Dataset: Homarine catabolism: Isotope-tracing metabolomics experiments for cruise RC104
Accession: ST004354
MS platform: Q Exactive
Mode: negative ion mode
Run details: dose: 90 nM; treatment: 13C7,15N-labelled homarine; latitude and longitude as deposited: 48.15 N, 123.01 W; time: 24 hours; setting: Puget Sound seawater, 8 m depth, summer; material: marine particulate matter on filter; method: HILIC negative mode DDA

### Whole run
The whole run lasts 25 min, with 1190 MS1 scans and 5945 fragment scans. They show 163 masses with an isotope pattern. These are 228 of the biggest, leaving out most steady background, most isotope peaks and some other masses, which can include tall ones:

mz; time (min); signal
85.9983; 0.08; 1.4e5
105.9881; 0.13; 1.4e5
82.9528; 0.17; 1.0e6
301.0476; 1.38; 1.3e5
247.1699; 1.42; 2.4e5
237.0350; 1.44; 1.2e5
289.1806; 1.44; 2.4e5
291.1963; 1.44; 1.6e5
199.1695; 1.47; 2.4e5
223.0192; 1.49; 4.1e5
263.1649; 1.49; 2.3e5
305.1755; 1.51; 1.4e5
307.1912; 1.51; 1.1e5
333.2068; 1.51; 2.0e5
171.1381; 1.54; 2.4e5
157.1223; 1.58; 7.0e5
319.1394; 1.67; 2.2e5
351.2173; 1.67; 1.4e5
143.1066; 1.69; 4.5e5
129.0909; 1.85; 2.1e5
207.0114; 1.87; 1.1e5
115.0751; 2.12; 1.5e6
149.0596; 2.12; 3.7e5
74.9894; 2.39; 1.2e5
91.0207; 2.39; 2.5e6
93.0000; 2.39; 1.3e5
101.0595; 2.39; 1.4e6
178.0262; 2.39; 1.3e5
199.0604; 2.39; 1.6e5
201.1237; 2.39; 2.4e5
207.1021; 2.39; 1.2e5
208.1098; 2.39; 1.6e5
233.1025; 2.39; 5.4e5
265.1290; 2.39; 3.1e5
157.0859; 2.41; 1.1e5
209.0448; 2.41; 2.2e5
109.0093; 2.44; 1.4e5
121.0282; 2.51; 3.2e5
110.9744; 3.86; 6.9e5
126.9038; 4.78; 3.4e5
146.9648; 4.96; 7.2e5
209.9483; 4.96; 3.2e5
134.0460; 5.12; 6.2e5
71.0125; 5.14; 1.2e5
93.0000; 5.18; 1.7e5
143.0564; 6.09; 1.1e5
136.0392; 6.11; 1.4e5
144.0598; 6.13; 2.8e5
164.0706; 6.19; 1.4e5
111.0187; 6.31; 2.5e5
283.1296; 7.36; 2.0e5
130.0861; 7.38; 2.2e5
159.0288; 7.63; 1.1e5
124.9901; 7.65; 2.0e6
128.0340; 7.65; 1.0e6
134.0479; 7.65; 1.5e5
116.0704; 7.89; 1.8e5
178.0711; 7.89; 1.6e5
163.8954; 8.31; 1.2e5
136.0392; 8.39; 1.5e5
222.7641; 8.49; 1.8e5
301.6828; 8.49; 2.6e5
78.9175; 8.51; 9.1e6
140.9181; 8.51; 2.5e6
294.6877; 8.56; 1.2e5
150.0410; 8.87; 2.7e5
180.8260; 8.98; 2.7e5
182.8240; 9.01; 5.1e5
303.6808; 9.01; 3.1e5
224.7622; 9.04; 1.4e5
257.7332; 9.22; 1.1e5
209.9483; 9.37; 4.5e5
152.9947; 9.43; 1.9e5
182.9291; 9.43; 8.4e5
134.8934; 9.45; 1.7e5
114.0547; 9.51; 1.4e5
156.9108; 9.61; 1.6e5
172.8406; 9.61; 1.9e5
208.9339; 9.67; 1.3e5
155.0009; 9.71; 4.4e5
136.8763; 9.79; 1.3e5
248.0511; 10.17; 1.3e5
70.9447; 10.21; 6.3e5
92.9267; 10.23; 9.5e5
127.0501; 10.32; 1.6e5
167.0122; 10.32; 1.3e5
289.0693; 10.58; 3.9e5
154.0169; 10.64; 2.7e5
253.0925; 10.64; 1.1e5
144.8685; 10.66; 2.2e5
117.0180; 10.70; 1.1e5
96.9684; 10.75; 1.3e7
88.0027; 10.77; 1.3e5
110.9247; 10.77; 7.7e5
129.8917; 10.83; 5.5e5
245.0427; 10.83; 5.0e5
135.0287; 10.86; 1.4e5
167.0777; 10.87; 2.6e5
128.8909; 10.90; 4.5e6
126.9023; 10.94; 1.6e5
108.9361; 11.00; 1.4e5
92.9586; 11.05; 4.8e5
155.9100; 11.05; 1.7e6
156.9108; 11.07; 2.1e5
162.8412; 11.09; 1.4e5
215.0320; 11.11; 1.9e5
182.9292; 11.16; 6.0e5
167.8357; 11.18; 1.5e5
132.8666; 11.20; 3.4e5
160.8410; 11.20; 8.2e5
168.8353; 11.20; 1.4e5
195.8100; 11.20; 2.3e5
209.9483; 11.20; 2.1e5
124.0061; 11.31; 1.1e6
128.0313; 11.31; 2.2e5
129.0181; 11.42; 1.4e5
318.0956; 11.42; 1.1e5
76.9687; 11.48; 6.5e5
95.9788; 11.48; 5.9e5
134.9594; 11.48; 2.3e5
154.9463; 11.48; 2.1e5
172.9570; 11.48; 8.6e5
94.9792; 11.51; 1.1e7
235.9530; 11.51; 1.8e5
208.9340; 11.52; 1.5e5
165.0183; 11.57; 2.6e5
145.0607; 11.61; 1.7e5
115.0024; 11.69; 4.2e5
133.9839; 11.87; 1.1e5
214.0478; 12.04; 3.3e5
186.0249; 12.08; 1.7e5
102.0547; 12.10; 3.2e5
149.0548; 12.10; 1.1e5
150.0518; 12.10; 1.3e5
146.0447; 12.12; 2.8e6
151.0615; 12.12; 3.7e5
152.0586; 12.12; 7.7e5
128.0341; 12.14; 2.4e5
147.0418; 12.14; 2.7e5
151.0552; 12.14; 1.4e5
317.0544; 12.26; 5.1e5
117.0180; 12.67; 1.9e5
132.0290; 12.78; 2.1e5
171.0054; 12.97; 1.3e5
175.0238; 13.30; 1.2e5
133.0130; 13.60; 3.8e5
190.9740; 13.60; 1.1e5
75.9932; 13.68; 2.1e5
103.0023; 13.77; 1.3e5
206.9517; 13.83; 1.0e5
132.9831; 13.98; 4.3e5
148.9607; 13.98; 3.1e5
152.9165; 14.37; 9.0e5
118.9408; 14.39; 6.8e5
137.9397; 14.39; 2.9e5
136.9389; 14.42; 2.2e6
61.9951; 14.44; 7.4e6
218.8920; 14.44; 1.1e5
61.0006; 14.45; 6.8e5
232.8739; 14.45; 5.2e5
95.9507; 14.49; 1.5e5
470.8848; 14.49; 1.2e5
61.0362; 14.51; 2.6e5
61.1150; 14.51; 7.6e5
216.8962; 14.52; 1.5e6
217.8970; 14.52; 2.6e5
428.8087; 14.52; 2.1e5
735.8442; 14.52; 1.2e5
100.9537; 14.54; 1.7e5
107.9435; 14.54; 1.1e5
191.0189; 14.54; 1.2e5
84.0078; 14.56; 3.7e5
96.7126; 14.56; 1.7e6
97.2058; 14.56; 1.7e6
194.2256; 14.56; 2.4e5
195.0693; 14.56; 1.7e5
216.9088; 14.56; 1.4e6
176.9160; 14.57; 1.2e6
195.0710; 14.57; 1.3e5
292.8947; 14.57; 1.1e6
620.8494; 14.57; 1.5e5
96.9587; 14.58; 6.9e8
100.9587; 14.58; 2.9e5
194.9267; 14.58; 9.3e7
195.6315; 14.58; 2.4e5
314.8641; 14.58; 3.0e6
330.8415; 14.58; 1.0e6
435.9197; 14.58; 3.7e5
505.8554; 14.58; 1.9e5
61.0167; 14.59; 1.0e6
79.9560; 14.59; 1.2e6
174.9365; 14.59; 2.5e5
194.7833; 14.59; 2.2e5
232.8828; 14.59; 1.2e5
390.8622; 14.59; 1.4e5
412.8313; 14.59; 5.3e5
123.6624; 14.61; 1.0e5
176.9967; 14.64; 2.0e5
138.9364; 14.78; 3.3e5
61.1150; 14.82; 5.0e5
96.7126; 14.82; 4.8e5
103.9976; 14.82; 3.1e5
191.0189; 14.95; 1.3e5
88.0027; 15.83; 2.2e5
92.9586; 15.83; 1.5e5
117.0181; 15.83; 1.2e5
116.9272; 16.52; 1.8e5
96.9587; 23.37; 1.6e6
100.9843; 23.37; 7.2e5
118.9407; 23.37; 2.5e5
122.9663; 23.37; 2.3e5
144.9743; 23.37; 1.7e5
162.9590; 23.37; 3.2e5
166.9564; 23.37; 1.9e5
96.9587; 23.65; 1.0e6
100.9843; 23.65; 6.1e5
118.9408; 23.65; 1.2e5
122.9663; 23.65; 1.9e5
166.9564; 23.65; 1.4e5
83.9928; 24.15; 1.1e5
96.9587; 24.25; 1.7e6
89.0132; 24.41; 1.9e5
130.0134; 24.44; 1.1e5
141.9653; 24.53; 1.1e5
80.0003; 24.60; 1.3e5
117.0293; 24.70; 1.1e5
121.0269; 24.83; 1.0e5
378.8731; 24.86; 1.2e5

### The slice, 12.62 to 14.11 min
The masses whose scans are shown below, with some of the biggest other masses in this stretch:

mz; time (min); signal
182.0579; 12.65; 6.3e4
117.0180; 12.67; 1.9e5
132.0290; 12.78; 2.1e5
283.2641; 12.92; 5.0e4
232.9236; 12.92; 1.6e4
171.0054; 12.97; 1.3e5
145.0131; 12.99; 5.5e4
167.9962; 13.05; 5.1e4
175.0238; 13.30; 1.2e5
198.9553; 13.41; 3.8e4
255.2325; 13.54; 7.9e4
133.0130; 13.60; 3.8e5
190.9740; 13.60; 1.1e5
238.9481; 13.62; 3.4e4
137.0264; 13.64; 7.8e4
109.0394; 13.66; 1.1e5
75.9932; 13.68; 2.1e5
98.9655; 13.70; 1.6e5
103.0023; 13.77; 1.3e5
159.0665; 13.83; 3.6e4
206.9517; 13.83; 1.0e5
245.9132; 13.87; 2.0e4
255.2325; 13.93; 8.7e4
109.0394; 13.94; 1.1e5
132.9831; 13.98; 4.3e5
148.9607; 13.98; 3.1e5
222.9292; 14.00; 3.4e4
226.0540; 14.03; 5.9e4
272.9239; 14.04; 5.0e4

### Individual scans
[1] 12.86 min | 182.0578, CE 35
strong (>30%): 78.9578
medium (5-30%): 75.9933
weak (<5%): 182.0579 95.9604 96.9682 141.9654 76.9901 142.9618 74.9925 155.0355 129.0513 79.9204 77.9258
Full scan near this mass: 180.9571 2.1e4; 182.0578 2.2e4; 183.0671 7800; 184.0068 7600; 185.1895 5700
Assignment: Likely inorganic or metal-containing ion. Confidence 0.80.

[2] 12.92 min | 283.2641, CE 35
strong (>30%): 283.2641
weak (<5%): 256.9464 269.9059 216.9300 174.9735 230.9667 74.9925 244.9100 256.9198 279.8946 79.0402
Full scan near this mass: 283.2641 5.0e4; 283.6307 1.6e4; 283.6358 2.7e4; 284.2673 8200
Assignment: Ion formula probably C18H35O2-.

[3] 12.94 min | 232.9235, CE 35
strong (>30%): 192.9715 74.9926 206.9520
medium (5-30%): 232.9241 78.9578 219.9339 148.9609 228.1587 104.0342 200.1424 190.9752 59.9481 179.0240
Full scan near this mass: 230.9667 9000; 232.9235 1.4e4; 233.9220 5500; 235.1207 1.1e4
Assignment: Likely inorganic or metal-containing ion. Confidence 0.80.

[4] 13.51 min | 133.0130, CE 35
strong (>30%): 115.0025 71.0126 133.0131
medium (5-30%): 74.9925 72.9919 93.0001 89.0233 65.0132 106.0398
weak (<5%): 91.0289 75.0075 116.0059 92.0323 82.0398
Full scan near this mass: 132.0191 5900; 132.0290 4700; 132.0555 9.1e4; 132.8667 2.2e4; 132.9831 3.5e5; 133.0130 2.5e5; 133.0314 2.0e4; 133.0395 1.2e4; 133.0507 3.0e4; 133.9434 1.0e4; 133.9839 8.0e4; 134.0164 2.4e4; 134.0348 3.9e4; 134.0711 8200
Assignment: Precursor loses H2O to 115.0025. The spectrum may be mixed.

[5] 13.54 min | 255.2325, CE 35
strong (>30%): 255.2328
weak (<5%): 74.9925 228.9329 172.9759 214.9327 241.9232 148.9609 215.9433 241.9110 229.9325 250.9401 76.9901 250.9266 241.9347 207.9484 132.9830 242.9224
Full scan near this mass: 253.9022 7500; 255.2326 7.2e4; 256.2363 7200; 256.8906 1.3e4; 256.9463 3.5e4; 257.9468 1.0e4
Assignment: Ion formula probably C16H31O2-. This scan alone may not settle the call.

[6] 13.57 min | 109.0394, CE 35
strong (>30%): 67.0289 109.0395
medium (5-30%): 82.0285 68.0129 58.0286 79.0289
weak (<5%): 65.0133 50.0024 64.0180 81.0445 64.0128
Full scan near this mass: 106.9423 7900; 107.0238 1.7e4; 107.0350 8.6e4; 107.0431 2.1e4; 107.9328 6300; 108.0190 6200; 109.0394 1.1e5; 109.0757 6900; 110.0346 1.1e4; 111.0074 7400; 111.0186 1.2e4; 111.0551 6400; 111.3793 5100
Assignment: Precursor loses HCN to 82.0285, C2H2O to 67.0289.

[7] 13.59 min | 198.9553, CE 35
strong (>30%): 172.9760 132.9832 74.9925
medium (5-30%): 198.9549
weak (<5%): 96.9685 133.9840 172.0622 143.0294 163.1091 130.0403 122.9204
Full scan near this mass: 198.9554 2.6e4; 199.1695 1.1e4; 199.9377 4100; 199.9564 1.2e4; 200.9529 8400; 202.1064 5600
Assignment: Likely inorganic or metal-containing ion. Confidence 0.80.

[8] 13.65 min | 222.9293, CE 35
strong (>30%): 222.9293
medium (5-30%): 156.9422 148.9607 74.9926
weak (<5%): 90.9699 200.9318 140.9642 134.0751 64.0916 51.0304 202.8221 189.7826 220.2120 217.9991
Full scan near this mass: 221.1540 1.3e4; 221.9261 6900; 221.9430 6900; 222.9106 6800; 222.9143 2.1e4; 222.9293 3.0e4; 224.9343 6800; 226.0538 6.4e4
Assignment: Likely inorganic or metal-containing ion. Confidence 0.80.

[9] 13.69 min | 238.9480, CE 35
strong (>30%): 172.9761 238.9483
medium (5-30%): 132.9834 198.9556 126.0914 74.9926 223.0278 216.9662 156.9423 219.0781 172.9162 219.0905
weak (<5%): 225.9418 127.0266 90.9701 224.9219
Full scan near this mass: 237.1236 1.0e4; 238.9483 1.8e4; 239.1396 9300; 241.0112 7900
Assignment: Likely inorganic or metal-containing ion. Confidence 0.80.

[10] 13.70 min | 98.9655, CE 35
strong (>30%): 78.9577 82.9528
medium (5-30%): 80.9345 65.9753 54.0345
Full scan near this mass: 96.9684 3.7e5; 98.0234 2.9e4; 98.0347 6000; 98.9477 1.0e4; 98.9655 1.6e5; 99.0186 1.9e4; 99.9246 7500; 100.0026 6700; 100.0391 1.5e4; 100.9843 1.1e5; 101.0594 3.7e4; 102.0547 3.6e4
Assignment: Likely inorganic or metal-containing ion. Confidence 0.65.

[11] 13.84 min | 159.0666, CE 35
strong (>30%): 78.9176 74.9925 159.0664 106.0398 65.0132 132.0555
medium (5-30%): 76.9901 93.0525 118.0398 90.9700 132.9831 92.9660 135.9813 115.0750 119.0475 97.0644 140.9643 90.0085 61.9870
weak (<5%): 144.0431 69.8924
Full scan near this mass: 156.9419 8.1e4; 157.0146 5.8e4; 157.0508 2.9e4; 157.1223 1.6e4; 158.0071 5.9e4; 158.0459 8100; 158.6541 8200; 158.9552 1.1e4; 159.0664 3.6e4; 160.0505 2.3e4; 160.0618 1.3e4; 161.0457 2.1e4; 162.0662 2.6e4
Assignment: Ion formula probably C8H7N4-. The call may need more than this one scan. Some main peaks are unassigned, so the spectrum may be mixed.

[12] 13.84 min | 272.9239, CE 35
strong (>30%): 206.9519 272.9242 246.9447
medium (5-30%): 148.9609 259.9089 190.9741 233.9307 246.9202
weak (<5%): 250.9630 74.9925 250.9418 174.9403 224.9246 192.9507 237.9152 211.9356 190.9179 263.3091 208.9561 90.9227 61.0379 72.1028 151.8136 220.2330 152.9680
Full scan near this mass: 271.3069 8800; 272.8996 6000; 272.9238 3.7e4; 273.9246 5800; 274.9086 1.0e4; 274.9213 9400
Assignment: Likely inorganic or metal-containing ion. Confidence 0.80.

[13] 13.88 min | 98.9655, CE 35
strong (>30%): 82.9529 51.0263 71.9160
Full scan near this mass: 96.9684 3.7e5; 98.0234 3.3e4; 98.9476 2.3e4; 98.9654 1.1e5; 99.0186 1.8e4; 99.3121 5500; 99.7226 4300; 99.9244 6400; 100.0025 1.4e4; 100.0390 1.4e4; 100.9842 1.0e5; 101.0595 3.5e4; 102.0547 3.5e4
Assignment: Likely inorganic or metal-containing ion. This scan alone may not settle the call. Confidence 0.78.

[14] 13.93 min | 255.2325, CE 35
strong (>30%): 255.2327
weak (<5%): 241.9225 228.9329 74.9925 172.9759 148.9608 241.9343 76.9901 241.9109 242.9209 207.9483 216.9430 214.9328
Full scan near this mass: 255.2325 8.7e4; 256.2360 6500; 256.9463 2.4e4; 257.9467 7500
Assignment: Ion formula probably C16H31O2-.

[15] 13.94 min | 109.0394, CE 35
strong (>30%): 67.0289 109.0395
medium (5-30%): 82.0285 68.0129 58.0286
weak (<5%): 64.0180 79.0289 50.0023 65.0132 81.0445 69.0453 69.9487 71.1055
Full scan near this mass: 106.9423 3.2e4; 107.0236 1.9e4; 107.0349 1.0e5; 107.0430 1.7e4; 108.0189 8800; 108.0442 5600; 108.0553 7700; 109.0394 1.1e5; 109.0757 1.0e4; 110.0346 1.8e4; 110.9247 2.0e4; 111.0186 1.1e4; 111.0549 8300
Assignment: Precursor loses HCN to 82.0285, C2H2O to 67.0289.

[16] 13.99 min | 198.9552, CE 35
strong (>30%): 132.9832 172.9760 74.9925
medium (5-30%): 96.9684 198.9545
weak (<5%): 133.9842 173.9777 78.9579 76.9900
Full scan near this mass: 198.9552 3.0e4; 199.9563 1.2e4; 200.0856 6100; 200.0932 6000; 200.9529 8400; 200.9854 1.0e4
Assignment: Likely inorganic or metal-containing ion. Confidence 0.80.

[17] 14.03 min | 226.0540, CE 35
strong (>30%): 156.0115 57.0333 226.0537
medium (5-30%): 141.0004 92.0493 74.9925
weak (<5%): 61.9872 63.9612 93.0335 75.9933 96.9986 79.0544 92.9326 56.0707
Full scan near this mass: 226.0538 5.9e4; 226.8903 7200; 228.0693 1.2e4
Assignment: Ion formula C10H12NO3S-; adduct and structure open.

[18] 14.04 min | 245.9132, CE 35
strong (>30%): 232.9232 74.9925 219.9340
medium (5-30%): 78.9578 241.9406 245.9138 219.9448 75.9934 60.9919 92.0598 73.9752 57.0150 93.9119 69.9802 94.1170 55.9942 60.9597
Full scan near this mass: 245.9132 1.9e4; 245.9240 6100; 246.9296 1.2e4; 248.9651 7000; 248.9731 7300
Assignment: Likely inorganic or metal-containing ion. Confidence 0.80.

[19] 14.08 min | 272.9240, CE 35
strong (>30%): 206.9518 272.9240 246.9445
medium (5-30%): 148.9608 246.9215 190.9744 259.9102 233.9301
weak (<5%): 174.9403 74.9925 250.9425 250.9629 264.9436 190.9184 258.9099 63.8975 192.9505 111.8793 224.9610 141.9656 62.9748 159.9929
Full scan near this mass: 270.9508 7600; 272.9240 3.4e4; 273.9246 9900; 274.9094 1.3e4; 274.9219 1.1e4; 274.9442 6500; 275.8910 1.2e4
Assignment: Likely inorganic or metal-containing ion. Confidence 0.80.

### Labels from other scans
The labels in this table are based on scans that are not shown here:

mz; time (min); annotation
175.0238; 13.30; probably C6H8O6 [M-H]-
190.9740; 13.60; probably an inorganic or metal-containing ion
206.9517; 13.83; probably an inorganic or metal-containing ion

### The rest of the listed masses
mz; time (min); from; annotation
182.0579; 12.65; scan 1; probably an inorganic or metal-containing ion
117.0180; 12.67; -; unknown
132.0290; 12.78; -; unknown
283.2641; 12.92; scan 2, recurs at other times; tentatively C18H35O2- (perhaps background, or a peak's tail)
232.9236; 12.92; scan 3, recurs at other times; probably an inorganic or metal-containing ion (perhaps background, or a peak's tail)
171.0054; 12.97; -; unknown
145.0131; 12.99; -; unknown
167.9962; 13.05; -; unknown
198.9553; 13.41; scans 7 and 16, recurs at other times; probably an inorganic or metal-containing ion (perhaps background, or a peak's tail)
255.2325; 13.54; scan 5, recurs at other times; tentatively C16H31O2- (perhaps background, or a peak's tail)
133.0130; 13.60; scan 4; unknown
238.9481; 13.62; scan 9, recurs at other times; probably an inorganic or metal-containing ion (perhaps background, or a peak's tail)
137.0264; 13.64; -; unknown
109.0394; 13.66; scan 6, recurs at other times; unknown (perhaps background, or a peak's tail)
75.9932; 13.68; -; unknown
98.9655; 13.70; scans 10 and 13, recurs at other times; probably an inorganic or metal-containing ion (perhaps background, or a peak's tail)
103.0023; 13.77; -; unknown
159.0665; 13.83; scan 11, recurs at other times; tentatively C8H7N4- (the spectrum may be mixed) (perhaps background, or a peak's tail)
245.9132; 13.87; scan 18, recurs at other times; probably an inorganic or metal-containing ion (perhaps background, or a peak's tail)
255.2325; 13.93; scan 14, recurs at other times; tentatively C16H31O2- (perhaps background, or a peak's tail)
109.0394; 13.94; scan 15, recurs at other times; unknown (perhaps background, or a peak's tail)
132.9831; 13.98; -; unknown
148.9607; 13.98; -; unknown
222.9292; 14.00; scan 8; probably an inorganic or metal-containing ion
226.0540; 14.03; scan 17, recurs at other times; probably C10H12NO3S- (perhaps background, or a peak's tail)
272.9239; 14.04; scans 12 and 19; probably an inorganic or metal-containing ion